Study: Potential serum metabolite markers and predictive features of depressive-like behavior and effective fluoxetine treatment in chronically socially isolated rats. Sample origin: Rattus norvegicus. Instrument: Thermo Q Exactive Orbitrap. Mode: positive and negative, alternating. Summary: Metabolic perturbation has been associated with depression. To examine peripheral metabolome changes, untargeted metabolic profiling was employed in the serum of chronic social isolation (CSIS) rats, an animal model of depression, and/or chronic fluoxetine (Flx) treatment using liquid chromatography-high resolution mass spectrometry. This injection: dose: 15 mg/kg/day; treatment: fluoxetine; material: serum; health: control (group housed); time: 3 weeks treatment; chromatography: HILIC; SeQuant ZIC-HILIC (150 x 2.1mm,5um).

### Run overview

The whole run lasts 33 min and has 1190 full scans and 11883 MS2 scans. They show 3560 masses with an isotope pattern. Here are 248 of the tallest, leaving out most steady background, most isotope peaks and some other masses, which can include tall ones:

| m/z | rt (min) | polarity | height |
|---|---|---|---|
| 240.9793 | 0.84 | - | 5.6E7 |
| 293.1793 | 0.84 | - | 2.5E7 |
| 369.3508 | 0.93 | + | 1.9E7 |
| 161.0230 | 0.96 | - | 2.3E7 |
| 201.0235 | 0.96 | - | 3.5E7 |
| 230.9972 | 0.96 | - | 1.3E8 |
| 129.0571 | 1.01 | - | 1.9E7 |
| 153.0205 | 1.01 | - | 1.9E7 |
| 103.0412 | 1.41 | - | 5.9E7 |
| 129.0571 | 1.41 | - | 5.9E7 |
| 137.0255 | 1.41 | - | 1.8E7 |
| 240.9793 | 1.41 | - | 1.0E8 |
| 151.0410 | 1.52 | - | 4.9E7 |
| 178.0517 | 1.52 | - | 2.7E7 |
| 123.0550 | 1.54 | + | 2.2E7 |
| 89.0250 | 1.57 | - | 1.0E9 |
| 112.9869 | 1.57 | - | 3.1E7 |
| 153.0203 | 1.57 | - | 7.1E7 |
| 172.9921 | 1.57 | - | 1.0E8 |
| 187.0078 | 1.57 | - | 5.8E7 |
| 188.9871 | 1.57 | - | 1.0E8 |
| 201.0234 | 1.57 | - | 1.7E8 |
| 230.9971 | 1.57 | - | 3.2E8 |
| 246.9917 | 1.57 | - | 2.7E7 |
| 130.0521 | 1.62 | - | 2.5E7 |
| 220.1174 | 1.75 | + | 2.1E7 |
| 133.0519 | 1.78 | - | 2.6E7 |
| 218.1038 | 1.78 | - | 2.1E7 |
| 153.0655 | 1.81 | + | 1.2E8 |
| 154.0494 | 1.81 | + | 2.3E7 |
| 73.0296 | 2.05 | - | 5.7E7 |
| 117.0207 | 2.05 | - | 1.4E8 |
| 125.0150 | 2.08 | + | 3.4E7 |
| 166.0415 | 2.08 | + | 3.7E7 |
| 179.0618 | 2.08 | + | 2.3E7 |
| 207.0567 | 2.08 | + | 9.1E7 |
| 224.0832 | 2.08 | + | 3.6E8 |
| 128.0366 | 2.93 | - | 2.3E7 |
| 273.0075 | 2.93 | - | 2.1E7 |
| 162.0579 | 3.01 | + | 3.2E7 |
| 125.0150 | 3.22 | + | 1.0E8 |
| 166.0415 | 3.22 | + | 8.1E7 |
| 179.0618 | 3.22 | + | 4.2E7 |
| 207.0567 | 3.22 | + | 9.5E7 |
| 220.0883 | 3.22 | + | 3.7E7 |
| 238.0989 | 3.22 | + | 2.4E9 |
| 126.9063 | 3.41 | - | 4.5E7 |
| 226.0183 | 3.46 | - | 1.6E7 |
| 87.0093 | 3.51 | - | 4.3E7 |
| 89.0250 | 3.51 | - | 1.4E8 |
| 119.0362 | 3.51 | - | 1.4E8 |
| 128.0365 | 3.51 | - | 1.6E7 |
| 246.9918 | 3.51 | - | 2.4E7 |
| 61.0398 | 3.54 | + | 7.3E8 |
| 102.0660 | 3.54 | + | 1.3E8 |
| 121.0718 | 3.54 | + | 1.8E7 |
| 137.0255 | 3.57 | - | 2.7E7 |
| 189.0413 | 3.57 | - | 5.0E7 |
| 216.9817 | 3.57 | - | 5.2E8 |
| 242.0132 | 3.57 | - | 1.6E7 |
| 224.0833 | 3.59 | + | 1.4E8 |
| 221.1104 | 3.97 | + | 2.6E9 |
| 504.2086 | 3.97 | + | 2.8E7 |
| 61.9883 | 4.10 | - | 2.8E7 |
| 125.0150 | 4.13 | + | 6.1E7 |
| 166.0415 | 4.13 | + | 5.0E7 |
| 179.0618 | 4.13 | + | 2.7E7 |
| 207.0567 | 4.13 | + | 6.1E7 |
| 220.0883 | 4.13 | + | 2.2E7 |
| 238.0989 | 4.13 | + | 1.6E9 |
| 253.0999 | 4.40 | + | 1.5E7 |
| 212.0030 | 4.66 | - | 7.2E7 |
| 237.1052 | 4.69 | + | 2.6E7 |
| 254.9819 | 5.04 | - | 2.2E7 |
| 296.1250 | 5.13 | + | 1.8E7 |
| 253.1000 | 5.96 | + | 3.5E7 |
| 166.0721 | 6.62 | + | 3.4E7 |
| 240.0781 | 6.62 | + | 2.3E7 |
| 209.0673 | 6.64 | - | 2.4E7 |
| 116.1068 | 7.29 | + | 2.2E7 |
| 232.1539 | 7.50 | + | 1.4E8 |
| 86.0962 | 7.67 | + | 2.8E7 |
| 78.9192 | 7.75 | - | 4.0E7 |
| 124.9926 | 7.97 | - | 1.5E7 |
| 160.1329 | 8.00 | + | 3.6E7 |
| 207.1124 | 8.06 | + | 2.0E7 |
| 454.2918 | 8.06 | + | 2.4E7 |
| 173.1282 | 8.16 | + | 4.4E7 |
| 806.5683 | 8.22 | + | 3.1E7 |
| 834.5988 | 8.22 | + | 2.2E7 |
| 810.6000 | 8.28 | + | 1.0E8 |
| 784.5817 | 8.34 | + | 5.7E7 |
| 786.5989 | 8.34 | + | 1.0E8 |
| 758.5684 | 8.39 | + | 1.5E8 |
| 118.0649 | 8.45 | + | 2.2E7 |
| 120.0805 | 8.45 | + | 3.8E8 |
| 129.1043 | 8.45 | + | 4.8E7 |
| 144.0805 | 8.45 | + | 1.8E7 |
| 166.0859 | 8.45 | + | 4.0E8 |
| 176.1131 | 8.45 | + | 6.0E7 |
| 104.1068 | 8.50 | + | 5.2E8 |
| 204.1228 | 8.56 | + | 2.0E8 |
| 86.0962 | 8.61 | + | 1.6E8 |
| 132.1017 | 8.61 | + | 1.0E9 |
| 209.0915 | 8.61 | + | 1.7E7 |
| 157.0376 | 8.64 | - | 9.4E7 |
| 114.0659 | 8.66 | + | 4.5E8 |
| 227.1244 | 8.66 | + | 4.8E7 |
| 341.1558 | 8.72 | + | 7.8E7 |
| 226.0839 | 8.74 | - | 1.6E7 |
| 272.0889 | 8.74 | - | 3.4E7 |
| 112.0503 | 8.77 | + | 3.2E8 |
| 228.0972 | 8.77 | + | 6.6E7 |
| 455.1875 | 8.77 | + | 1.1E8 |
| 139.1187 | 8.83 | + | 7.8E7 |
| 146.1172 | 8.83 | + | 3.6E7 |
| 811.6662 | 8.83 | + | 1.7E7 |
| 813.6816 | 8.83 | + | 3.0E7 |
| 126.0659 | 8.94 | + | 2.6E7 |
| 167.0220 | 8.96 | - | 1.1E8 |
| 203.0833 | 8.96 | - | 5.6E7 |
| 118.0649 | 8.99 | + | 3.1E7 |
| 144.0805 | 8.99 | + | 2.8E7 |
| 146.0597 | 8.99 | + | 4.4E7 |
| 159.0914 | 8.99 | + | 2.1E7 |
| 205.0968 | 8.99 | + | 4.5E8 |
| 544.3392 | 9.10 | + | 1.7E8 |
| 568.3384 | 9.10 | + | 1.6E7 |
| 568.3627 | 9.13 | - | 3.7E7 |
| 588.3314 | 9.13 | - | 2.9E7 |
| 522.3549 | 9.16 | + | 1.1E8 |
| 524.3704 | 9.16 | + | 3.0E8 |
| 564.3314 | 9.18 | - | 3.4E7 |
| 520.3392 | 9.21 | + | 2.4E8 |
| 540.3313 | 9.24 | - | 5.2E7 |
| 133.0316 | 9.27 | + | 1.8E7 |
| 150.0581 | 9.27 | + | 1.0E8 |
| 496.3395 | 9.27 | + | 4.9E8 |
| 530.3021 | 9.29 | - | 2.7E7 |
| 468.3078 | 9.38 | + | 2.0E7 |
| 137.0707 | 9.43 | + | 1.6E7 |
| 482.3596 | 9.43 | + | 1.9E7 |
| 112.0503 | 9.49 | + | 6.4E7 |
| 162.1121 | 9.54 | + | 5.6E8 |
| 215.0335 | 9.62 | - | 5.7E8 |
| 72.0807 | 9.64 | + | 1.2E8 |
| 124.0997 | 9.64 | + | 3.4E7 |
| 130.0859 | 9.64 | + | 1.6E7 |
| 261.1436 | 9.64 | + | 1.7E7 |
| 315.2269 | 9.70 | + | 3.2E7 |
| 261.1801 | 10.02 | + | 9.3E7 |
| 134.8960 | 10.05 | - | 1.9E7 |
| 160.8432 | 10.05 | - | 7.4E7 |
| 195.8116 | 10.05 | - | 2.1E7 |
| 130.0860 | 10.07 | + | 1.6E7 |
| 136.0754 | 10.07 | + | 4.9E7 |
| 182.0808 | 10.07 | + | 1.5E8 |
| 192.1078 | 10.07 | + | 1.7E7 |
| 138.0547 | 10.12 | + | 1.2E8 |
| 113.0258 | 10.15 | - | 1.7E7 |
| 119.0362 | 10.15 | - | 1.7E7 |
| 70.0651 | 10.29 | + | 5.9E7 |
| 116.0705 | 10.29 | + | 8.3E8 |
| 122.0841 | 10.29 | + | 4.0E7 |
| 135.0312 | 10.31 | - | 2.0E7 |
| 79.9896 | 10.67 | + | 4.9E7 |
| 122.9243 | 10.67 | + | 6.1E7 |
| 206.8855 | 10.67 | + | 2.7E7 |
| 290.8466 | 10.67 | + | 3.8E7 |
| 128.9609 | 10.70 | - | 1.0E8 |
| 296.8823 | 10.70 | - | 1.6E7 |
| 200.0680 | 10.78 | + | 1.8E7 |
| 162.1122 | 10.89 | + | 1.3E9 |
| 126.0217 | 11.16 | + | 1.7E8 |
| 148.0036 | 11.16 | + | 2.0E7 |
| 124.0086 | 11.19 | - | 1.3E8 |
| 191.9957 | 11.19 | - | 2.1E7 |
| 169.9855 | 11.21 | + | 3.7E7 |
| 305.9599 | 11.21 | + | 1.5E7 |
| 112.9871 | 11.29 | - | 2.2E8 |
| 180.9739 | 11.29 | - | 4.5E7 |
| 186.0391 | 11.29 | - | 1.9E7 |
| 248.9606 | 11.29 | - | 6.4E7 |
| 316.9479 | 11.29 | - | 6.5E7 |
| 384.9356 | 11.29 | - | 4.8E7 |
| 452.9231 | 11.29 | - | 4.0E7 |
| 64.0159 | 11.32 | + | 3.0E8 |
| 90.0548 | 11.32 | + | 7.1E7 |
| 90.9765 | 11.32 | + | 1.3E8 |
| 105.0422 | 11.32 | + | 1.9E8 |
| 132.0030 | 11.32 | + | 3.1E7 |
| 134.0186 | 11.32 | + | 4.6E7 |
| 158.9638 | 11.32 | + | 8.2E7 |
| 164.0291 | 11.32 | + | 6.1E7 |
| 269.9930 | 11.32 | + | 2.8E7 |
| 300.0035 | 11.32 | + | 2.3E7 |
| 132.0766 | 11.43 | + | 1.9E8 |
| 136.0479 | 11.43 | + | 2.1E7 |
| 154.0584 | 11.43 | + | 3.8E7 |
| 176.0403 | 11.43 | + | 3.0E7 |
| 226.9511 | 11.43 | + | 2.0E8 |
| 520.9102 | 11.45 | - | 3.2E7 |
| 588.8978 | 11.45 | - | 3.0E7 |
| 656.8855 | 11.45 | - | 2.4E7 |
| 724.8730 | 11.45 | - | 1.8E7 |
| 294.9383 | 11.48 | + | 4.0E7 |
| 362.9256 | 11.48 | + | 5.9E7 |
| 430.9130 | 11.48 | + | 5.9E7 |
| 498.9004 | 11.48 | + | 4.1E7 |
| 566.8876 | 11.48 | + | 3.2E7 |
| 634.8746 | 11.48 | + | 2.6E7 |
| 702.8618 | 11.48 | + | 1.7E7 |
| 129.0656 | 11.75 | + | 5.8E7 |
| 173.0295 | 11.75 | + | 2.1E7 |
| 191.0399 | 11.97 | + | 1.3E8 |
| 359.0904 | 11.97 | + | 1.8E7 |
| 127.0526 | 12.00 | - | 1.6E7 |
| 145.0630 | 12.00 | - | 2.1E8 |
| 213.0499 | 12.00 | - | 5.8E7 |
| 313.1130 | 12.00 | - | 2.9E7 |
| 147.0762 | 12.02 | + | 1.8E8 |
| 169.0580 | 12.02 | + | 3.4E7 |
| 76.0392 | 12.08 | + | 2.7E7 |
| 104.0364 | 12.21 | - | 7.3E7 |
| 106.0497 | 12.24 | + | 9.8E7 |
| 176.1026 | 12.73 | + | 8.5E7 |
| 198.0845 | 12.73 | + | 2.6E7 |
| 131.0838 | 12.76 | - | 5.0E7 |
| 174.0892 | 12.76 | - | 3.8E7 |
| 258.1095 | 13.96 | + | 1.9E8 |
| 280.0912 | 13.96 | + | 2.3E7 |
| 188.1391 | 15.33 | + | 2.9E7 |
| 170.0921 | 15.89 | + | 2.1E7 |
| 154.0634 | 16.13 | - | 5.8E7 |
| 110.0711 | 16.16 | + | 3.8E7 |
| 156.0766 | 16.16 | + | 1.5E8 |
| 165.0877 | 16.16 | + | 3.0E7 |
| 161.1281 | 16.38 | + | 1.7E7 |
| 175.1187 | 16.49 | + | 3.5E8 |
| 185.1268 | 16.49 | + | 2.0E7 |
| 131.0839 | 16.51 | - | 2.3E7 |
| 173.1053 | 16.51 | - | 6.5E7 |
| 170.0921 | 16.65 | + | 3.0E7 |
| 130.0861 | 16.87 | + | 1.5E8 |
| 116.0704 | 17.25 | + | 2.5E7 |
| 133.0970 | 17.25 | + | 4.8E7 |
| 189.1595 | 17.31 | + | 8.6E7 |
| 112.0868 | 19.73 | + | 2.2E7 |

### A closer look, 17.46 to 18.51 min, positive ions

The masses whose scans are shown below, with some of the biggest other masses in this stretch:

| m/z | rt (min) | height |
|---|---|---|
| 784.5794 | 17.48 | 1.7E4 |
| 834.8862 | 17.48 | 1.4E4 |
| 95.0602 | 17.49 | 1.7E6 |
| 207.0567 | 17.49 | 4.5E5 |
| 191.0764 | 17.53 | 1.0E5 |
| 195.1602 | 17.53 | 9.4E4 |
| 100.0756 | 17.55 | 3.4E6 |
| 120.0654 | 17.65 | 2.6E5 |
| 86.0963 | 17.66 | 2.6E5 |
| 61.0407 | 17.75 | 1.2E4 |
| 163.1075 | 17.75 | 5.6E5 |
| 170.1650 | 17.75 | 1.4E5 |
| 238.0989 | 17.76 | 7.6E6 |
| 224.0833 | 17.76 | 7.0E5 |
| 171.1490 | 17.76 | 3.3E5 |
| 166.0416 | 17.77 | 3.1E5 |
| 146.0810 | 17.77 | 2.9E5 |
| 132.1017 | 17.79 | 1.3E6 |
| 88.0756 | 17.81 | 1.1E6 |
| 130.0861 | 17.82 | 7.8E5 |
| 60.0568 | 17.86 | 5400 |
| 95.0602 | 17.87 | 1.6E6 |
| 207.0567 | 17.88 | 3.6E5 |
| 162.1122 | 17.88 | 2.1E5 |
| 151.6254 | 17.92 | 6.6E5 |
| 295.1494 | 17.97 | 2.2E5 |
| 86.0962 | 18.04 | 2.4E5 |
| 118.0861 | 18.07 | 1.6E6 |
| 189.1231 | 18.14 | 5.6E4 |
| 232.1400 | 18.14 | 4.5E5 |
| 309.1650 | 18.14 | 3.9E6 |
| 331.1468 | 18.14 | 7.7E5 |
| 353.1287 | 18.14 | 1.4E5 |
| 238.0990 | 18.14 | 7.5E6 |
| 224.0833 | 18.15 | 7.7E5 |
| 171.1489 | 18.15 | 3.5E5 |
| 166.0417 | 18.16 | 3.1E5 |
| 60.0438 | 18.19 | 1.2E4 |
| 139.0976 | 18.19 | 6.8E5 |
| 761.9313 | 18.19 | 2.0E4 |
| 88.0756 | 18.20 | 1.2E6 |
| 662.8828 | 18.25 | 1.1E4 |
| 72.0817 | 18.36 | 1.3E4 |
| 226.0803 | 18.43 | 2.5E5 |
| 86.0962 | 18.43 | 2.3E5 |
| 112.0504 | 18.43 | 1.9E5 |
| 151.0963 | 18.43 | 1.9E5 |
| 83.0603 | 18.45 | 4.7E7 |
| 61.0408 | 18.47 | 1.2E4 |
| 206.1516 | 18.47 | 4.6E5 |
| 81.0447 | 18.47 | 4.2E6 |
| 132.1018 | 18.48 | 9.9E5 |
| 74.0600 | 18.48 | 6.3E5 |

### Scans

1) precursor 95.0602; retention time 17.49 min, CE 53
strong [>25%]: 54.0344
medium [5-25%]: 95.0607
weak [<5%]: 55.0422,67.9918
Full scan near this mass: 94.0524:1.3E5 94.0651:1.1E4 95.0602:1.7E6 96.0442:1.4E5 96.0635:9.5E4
The ion is C5H7N2+. (p = 0.98).
Peak formulas, by exact mass: 95.0607 = precursor; 54.0344 = C3H4N+ (C2H3N lost)

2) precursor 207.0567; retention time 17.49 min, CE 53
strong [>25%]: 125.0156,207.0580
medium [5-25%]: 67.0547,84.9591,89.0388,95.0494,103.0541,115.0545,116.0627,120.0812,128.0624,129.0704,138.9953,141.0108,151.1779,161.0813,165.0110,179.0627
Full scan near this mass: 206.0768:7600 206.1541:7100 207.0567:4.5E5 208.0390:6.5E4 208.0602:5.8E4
Precursor ion composition C12H12ClO+; no structure assigned.
Peak formulas, by exact mass: 207.0580 = precursor; 179.0627 = C11H12Cl+ (CO lost); 165.0110 = C9H6ClO+ (C3H6 lost); 141.0108 = C7H6ClO+ (C5H6 lost); 138.9953 = C7H4ClO+ (C5H8 lost); 129.0704 = C10H9+ (C2H3ClO lost); 128.0624 = C10H8+•; 125.0156 = C7H6Cl+ (C5H6O lost); 116.0627 = C9H8+•; 115.0545 = C9H7+ (C3H5ClO lost); 103.0541 = C8H7+; 95.0494 = C6H7O+; 89.0388 = C7H5+; 67.0547 = C5H7+

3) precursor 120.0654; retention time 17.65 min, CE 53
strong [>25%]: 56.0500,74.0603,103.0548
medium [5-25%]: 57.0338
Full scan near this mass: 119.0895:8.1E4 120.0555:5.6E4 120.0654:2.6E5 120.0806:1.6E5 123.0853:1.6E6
Ion C4H10NO3+, likely [M+H]+ of C4H9NO3; structure open. (p = 0.98). Likely class: Carboxylic acids and derivatives.
Peak formulas, by exact mass: 74.0603 = C3H8NO+ (CH2O2 lost); 57.0338 = C3H5O+ (CH5NO2 lost); 56.0500 = C3H6N+ (CH2O2 + H2O lost)
Possible structures for C4H9NO3 [M+H]+ (probability): threonine, CC(O)C(N)C(=O)O 0.39; Homoserine, NC(CCO)C(=O)O 0.06; something else 0.55

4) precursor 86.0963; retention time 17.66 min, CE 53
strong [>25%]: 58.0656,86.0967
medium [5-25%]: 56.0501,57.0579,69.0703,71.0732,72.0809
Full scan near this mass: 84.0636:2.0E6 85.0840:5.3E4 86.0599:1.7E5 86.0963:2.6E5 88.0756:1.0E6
The ion is C5H12N+. Possibly formed in the source. (p = 1.00).
Peak formulas, by exact mass: 86.0967 = precursor; 72.0809 = C4H10N+ (CH2 lost); 69.0703 = C5H9+ (NH3 lost); 58.0656 = C3H8N+ (C2H4 lost); 56.0501 = C3H6N+ (C2H6 lost)

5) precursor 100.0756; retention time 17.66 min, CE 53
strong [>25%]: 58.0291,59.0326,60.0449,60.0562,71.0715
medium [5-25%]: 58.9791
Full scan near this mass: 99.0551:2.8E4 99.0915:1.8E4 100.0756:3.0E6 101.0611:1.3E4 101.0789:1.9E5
The ion is C5H10NO+. (p = 1.00).
Peak formulas, by exact mass: 60.0449 = C2H6NO+ (C3H4 lost); 58.0291 = C2H4NO+ (C3H6 lost)

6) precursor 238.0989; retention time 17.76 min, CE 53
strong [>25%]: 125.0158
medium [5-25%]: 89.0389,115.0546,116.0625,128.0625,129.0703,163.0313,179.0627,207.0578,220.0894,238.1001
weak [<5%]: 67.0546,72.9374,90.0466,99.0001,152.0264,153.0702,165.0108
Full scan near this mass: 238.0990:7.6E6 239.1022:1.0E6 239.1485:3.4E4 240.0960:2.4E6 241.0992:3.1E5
[M+H]+ of Ketamine (C13H16ClNO); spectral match. CNC1(c2ccccc2Cl)CCCCC1=O. Class: Benzenoids > Benzene and substituted derivatives.
Peak formulas, by exact mass: 238.1001 = precursor; 165.0108 = C9H6ClO+ (C4H11N lost); 163.0313 = C10H8Cl+ (C3H9NO lost); 152.0264 = C8H7ClN+ (C5H10O lost); 129.0703 = C10H9+; 128.0625 = C10H8+•; 125.0158 = C7H6Cl+ chlorobenzyl; 115.0546 = C9H7+; 99.0001 = C5H4Cl+; 89.0389 = C7H5+; 67.0546 = C5H7+

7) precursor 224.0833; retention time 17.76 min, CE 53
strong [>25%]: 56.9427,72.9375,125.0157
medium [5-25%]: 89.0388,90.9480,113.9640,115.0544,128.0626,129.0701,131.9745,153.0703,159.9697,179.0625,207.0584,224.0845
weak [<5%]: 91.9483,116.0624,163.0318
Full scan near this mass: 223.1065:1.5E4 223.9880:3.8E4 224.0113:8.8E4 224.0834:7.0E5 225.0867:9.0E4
The ion is C12H15ClNO+. (p = 1.00). Likely class: Benzene and substituted derivatives.
Peak formulas, by exact mass: 224.0845 = precursor; 207.0584 = C12H12ClO+ (NH3 lost); 179.0625 = C11H12Cl+ (CH3NO lost); 129.0701 = C10H9+ (C2H6ClNO lost); 125.0157 = C7H6Cl+ (C5H9NO lost); 115.0544 = C9H7+; 89.0388 = C7H5+

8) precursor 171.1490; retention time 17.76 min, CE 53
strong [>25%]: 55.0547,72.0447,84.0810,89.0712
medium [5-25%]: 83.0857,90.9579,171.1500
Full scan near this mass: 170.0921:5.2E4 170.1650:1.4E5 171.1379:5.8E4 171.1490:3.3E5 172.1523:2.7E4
Ion C9H19N2O+, likely [M+H]+ of C9H18N2O; structure open. (p = 0.82).
Peak formulas, by exact mass: 171.1500 = precursor; 89.0712 = C3H9N2O+ (C6H10 lost); 84.0810 = C5H10N+ (C4H9NO lost); 83.0857 = C6H11+ (C3H8N2O lost); 72.0447 = C3H6NO+ (C6H13N lost); 55.0547 = C4H7+
Possible structures for C9H18N2O [M+H]+ (probability): 3-Cyclohexyl-1,1-dimethylurea, CN(C)C(=O)NC1CCCCC1 0.29; N,N,4,4,6-pentamethyl-5,6-dihydro-1,3-oxazin-2-amine, CC1CC(C)(C)N=C(N(C)C)O1 0.10; something else 0.61

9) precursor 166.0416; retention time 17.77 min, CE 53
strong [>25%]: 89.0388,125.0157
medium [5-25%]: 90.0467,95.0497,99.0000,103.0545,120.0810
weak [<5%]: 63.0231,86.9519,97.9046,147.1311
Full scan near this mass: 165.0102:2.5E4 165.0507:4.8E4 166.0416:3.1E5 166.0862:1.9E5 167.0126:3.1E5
The ion is C9H9ClN+. (p = 0.99). Likely class: Benzene and substituted derivatives.
Peak formulas, by exact mass: 125.0157 = C7H6Cl+ (C2H3N lost); 103.0545 = C8H7+ (CH2ClN lost); 99.0000 = C5H4Cl+ (C4H5N lost); 90.0467 = C7H6+•; 89.0388 = C7H5+ (C2H4ClN lost)

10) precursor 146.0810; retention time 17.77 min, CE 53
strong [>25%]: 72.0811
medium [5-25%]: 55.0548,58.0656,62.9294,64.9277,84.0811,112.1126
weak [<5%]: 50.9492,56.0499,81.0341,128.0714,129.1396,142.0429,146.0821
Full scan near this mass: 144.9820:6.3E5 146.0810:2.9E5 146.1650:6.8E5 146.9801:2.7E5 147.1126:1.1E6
Ion C6H12NO3+, likely [M+H]+ of C6H11NO3; structure open. (p = 0.95). Likely class: Carboxylic acids and derivatives.
Peak formulas, by exact mass: 146.0821 = precursor; 84.0811 = C5H10N+ (CH2O3 lost); 72.0811 = C4H10N+ (C2H2O3 lost); 58.0656 = C3H8N+ (C3H4O3 lost); 55.0548 = C4H7+ (C2H5NO3 lost)

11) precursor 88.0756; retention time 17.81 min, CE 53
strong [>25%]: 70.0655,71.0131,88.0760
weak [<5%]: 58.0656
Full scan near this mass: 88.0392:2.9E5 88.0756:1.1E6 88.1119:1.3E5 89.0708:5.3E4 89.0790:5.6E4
Ion C4H10NO+, likely [M+H]+ of C4H9NO; structure open. (p = 0.93).
Peak formulas, by exact mass: 88.0760 = precursor; 70.0655 = C4H8N+ (H2O lost); 58.0656 = C3H8N+ (CH2O lost)
Possible structures for C4H9NO [M+H]+ (probability): 2-(1-Aziridinyl)ethanol, OCCN1CC1 0.17; pyrrolidin-3-ol, OC1CCNC1 0.06; Morpholine, C1COCCN1 0.06; 3-aminobutan-2-one, CC(=O)C(C)N 0.04; something else 0.67

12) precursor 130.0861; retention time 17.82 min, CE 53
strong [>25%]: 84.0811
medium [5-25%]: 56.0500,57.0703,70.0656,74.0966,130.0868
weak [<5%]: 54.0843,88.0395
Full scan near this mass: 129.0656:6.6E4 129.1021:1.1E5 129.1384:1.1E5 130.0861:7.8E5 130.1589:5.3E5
Ion C6H12NO2+, likely [M+H]+ of C6H11NO2; structure open. (p = 0.98). Likely class: Carboxylic acids and derivatives.
Peak formulas, by exact mass: 130.0868 = precursor; 84.0811 = C5H10N+ (CH2O2 lost); 74.0966 = C4H12N+ (C2O2 lost); 70.0656 = C4H8N+ (C2H4O2 lost); 57.0703 = C4H9+ (C2H3NO2 lost); 56.0500 = C3H6N+ (C3H6O2 lost)
Possible structures for C6H11NO2 [M+H]+ (probability): Pipecolic acid, O=C(O)C1CCCCN1 0.17; 2-iminohexanoic acid, CCCCC(=N)C(=O)O 0.04; something else 0.79

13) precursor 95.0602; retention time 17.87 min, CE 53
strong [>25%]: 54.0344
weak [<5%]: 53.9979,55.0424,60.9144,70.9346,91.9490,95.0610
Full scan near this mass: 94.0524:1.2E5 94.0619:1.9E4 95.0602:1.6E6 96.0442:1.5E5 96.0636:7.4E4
The ion is C5H7N2+. (p = 1.00).
Peak formulas, by exact mass: 95.0610 = precursor; 54.0344 = C3H4N+ (C2H3N lost)

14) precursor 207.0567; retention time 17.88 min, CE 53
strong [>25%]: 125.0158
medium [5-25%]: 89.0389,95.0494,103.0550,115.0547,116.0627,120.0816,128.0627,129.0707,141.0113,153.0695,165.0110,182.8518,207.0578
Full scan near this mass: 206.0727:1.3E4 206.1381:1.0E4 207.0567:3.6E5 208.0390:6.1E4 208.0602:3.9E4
Level 4: C12H12ClO+.
Peak formulas, by exact mass: 207.0578 = precursor; 165.0110 = C9H6ClO+ (C3H6 lost); 153.0695 = C12H9+; 141.0113 = C7H6ClO+ (C5H6 lost); 129.0707 = C10H9+ (C2H3ClO lost); 128.0627 = C10H8+•; 125.0158 = C7H6Cl+ (C5H6O lost); 115.0547 = C9H7+ (C3H5ClO lost); 103.0550 = C8H7+; 95.0494 = C6H7O+; 89.0389 = C7H5+

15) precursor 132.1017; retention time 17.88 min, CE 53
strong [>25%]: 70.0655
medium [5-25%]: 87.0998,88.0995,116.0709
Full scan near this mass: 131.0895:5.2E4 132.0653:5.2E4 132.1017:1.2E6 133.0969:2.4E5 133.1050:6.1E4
Ion C6H14NO2+, likely [M+H]+ of C6H13NO2; structure open. (p = 0.98).
Peak formulas, by exact mass: 116.0709 = C5H10NO2+ (CH4 lost); 70.0655 = C4H8N+ (C2H6O2 lost)
Possible structures for C6H13NO2 [M+H]+ (probability): Leucine, CC(C)CC(N)C(=O)O 0.17; something else 0.83

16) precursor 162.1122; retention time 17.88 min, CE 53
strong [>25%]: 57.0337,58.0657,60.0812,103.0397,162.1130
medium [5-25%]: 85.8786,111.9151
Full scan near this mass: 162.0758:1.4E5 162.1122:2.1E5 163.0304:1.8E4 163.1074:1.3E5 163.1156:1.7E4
The ion is C7H16NO3+. (p = 1.00).
Peak formulas, by exact mass: 162.1130 = precursor; 103.0397 = C4H7O3+ (C3H9N lost); 60.0812 = C3H10N+; 58.0657 = C3H8N+; 57.0337 = C3H5O+

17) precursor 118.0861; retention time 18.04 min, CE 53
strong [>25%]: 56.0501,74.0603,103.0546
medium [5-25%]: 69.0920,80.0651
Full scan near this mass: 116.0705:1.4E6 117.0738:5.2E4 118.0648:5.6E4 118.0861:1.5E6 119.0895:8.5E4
The ion is C5H12NO2+. (p = 0.99).
Peak formulas, by exact mass: 74.0603 = C3H8NO+ (C2H4O lost); 56.0501 = C3H6N+ (C2H6O2 lost)

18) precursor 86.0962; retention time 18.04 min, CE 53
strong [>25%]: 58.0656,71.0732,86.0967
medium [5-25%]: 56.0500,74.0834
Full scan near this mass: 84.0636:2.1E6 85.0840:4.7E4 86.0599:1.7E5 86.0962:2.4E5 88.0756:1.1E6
The ion is C5H12N+. (p = 1.00). Likely class: Organonitrogen compounds. Possibly formed in the source.
Peak formulas, by exact mass: 86.0967 = precursor; 58.0656 = C3H8N+ (C2H4 lost); 56.0500 = C3H6N+ (C2H6 lost)

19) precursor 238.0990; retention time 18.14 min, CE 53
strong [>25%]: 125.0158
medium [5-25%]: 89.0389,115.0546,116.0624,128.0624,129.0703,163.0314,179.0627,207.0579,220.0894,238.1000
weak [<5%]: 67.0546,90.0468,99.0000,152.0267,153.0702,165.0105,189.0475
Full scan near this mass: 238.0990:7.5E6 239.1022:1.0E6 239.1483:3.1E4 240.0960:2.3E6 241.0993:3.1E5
Neutral formula C13H16ClNO ([M+H]+); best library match Ketamine, SMILES CNC1(c2ccccc2Cl)CCCCC1=O. (Benzene and substituted derivatives).
Peak formulas, by exact mass: 238.1000 = precursor; 165.0105 = C9H6ClO+ (C4H11N lost); 163.0314 = C10H8Cl+ (C3H9NO lost); 152.0267 = C8H7ClN+ (C5H10O lost); 129.0703 = C10H9+; 128.0624 = C10H8+•; 125.0158 = C7H6Cl+ chlorobenzyl; 115.0546 = C9H7+; 99.0000 = C5H4Cl+; 89.0389 = C7H5+; 67.0546 = C5H7+

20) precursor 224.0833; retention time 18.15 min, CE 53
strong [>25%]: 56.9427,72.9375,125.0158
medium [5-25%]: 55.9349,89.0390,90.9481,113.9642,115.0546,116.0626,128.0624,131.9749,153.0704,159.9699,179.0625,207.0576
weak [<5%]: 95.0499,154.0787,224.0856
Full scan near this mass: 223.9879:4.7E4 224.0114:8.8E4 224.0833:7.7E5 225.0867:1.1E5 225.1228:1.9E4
The ion is C12H15ClNO+. (p = 1.00). Likely class: Benzene and substituted derivatives.
Peak formulas, by exact mass: 224.0856 = precursor; 207.0576 = C12H12ClO+ (NH3 lost); 179.0625 = C11H12Cl+ (CH3NO lost); 128.0624 = C10H8+•; 125.0158 = C7H6Cl+ (C5H9NO lost); 115.0546 = C9H7+; 95.0499 = C6H7O+; 89.0390 = C7H5+

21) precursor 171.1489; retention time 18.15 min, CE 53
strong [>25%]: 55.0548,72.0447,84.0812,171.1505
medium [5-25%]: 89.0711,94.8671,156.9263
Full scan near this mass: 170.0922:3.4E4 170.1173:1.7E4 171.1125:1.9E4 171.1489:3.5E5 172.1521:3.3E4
Ion C9H19N2O+, likely [M+H]+ of C9H18N2O; structure open. (p = 0.98).
Peak formulas, by exact mass: 171.1505 = precursor; 89.0711 = C3H9N2O+ (C6H10 lost); 84.0812 = C5H10N+ (C4H9NO lost); 72.0447 = C3H6NO+ (C6H13N lost); 55.0548 = C4H7+

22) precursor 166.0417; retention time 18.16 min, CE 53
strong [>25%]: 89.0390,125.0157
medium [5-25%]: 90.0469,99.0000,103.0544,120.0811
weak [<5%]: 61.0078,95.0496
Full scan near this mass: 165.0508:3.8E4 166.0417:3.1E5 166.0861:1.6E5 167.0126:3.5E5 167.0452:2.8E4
The ion is C9H9ClN+. (p = 0.99). Likely class: Benzene and substituted derivatives.
Peak formulas, by exact mass: 125.0157 = C7H6Cl+ (C2H3N lost); 103.0544 = C8H7+ (CH2ClN lost); 99.0000 = C5H4Cl+ (C4H5N lost); 90.0469 = C7H6+•; 89.0390 = C7H5+ (C2H4ClN lost)

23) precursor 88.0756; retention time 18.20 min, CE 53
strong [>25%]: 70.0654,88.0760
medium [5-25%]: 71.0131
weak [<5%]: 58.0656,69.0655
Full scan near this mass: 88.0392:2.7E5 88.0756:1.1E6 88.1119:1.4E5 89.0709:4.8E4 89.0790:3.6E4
Ion C4H10NO+, likely [M+H]+ of C4H9NO; structure open. (p = 0.93).
Peak formulas, by exact mass: 88.0760 = precursor; 70.0654 = C4H8N+ (H2O lost); 58.0656 = C3H8N+ (CH2O lost)
Possible structures for C4H9NO [M+H]+ (probability): 2-(1-Aziridinyl)ethanol, OCCN1CC1 0.17; pyrrolidin-3-ol, OC1CCNC1 0.06; Morpholine, C1COCCN1 0.06; 3-aminobutan-2-one, CC(=O)C(C)N 0.04; something else 0.67

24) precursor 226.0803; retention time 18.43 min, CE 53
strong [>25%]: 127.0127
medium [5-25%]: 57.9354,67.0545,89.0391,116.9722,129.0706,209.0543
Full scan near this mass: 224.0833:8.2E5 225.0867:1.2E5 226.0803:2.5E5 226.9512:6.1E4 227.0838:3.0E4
The ion is C12H15ClNO+. What was isolated is the M+2 isotope of that ion.

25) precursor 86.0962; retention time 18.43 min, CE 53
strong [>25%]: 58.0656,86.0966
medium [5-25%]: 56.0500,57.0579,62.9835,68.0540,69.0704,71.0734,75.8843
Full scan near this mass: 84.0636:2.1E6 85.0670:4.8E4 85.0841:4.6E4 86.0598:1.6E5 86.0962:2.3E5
The ion is C5H12N+. This scan alone may not settle the call. (p = 0.98).
Peak formulas, by exact mass: 86.0966 = precursor; 69.0704 = C5H9+ (NH3 lost); 58.0656 = C3H8N+ (C2H4 lost); 56.0500 = C3H6N+ (C2H6 lost)

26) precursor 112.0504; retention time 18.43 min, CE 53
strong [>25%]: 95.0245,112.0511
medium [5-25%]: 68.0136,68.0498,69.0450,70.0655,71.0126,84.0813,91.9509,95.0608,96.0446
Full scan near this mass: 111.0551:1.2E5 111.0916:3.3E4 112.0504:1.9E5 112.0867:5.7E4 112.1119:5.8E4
[M+H]+ of C4H5N3O; a weak lead is Cytosine, N=c1ccnc(O)[nH]1 or something close to it. (p = 0.51). Likely class: Diazines.
Peak formulas, by exact mass: 112.0511 = precursor; 95.0245 = C4H3N2O+ (NH3 lost); 69.0450 = C3H5N2+ (HNCO lost); 68.0136 = C3H2NO+ (CH4N2 lost)
Possible structures for C4H5N3O [M+H]+ (probability): Cytosine, N=c1ccnc(O)[nH]1 0.49; something else 0.51

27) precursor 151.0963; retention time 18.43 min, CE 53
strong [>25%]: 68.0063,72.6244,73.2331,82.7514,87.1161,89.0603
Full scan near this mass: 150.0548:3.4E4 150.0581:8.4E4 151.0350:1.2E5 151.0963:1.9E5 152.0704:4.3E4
Ion C6H15O4+, likely [M+H]+ of C6H14O4; structure open. Some main peaks are unassigned, so the spectrum may be mixed.

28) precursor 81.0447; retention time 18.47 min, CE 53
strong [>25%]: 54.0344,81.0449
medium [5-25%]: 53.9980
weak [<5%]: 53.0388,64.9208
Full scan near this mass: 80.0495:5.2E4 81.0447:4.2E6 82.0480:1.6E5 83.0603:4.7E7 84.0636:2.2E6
The ion is C4H5N2+. This scan alone may not settle the call. (p = 0.97).
Peak formulas, by exact mass: 81.0449 = precursor; 54.0344 = C3H4N+ (HCN lost)
Possible structures for C4H4N2 [M+H]+ (probability): Pyrimidine, c1cncnc1 0.13; Pyrazine, c1cnccn1 0.07; something else 0.80

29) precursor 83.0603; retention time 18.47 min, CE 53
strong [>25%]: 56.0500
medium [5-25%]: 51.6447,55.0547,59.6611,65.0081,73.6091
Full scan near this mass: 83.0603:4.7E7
Ion C4H7N2+, likely [M+H]+ of C4H6N2; structure open. (p = 0.77).
Peak formulas, by exact mass: 56.0500 = C3H6N+ (HCN lost)
Possible structures for C4H6N2 [M+H]+ (probability): Fomepizole, Cc1cn[nH]c1 0.33; 1-Methylimidazole, Cn1ccnc1 0.09; 2-Methylimidazole, Cc1ncc[nH]1 0.07; something else 0.51

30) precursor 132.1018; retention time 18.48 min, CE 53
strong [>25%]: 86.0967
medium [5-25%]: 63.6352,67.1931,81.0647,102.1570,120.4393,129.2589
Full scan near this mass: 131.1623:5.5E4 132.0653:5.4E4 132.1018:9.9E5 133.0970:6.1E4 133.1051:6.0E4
Ion C6H14NO2+, likely [M+H]+ of C6H13NO2; structure open. (p = 0.78). Likely class: Carboxylic acids and derivatives. This scan alone may not settle the call.
Peak formulas, by exact mass: 86.0967 = C5H12N+ (CH2O2 lost)
Possible structures for C6H13NO2 [M+H]+ (probability): Leucine, CC(C)CC(N)C(=O)O 0.25; Isoleucine, CCC(C)C(N)C(=O)O 0.06; Norleucine, CCCCC(N)C(=O)O 0.03; something else 0.66

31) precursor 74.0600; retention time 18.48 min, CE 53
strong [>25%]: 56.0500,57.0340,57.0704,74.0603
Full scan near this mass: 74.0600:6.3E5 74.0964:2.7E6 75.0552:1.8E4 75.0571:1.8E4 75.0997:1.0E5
Ion C3H8NO+, likely [M+H]+ of C3H7NO; structure open. (p = 0.89) The spectrum may be mixed.
Peak formulas, by exact mass: 74.0603 = precursor; 57.0340 = C3H5O+ (NH3 lost); 56.0500 = C3H6N+ (H2O lost)
Possible structures for C3H7NO [M+H]+ (probability): Aminoacetone, CC(=O)CN 0.31; something else 0.69

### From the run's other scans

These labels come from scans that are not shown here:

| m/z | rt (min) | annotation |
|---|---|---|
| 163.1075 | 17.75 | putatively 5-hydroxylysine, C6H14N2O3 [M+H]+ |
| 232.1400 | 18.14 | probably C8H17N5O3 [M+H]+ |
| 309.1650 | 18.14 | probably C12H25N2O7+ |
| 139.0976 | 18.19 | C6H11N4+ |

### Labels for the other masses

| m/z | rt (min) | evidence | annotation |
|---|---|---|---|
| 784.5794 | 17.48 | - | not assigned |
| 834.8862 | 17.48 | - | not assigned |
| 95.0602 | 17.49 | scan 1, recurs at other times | C5H7N2+ (perhaps background, or a peak's tail) |
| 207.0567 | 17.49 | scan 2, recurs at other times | C12H12ClO+ (perhaps background, or a peak's tail) |
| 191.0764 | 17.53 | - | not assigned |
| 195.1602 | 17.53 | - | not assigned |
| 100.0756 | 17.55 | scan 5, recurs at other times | C5H10NO+ (perhaps background, or a peak's tail) |
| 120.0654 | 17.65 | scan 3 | probably C4H9NO3 [M+H]+ |
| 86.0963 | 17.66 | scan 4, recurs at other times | C5H12N+ (perhaps background, or a peak's tail) |
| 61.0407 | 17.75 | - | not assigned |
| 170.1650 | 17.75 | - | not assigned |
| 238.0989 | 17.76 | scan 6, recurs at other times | putatively Ketamine, C13H16ClNO [M+H]+ (perhaps background, or a peak's tail) |
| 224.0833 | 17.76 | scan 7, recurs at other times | C12H15ClNO+ (perhaps background, or a peak's tail) |
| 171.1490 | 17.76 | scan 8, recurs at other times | probably C9H18N2O [M+H]+ (perhaps background, or a peak's tail) |
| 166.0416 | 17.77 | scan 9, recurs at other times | C9H9ClN+ (perhaps background, or a peak's tail) |
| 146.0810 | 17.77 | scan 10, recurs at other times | probably C6H11NO3 [M+H]+ (perhaps background, or a peak's tail) |
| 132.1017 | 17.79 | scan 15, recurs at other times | probably C6H13NO2 [M+H]+ (perhaps background, or a peak's tail) |
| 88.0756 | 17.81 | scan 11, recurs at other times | probably C4H9NO [M+H]+ (perhaps background, or a peak's tail) |
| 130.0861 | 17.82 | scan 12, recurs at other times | probably C6H11NO2 [M+H]+ (perhaps background, or a peak's tail) |
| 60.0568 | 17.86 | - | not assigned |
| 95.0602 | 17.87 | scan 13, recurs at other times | C5H7N2+ (perhaps background, or a peak's tail) |
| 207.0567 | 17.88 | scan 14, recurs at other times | C12H12ClO+ (perhaps background, or a peak's tail) |
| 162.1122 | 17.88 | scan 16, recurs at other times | C7H16NO3+ (perhaps background, or a peak's tail) |
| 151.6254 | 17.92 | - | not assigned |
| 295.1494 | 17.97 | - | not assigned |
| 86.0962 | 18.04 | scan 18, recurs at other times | C5H12N+ (perhaps background, or a peak's tail) |
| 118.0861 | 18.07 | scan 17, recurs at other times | C5H12NO2+ (perhaps background, or a peak's tail) |
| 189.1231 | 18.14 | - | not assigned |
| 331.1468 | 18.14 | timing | probably [M+Na]+ of the molecule that gives 309.1650 (C12H24N2O7) |
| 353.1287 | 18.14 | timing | probably [M+2Na-H]+ of the molecule that gives 309.1650 (C12H24N2O7) |
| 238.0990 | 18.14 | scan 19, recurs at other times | putatively Ketamine, C13H16ClNO [M+H]+ (perhaps background, or a peak's tail) |
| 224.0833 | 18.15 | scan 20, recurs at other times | C12H15ClNO+ (perhaps background, or a peak's tail) |
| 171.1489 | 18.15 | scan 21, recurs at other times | probably C9H18N2O [M+H]+ (perhaps background, or a peak's tail) |
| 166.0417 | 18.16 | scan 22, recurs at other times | C9H9ClN+ (perhaps background, or a peak's tail) |
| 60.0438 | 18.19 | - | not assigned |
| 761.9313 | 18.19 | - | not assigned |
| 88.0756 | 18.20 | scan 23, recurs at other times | probably C4H9NO [M+H]+ (perhaps background, or a peak's tail) |
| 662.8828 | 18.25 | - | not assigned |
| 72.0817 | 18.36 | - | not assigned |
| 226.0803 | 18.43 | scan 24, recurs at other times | perhaps an isotope peak of C12H15ClNO+ (perhaps background, or a peak's tail) |
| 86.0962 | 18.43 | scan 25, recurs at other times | probably C5H12N+ (perhaps background, or a peak's tail) |
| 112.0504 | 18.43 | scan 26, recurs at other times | tentatively Cytosine or an isomer, C4H5N3O [M+H]+ (perhaps background, or a peak's tail) |
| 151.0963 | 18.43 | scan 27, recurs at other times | probably C6H14O4 [M+H]+ (the spectrum may be mixed) (perhaps background, or a peak's tail) |
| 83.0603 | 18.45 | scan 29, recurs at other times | probably C4H6N2 [M+H]+ (perhaps background, or a peak's tail) |
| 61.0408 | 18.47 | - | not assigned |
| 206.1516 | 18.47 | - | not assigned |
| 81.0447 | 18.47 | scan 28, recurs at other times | probably C4H5N2+ (perhaps background, or a peak's tail) |
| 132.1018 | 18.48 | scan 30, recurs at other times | probably C6H13NO2 [M+H]+ (perhaps background, or a peak's tail) |
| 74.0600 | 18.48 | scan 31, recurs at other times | probably C3H7NO [M+H]+ (the spectrum may be mixed) (perhaps background, or a peak's tail) |

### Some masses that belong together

- At 18.14 min, 3 masses probably come from one molecule, C12H24N2O7: 309.1650 [M+H]+, 331.1468 [M+Na]+ and 353.1287 [M+2Na-H]+.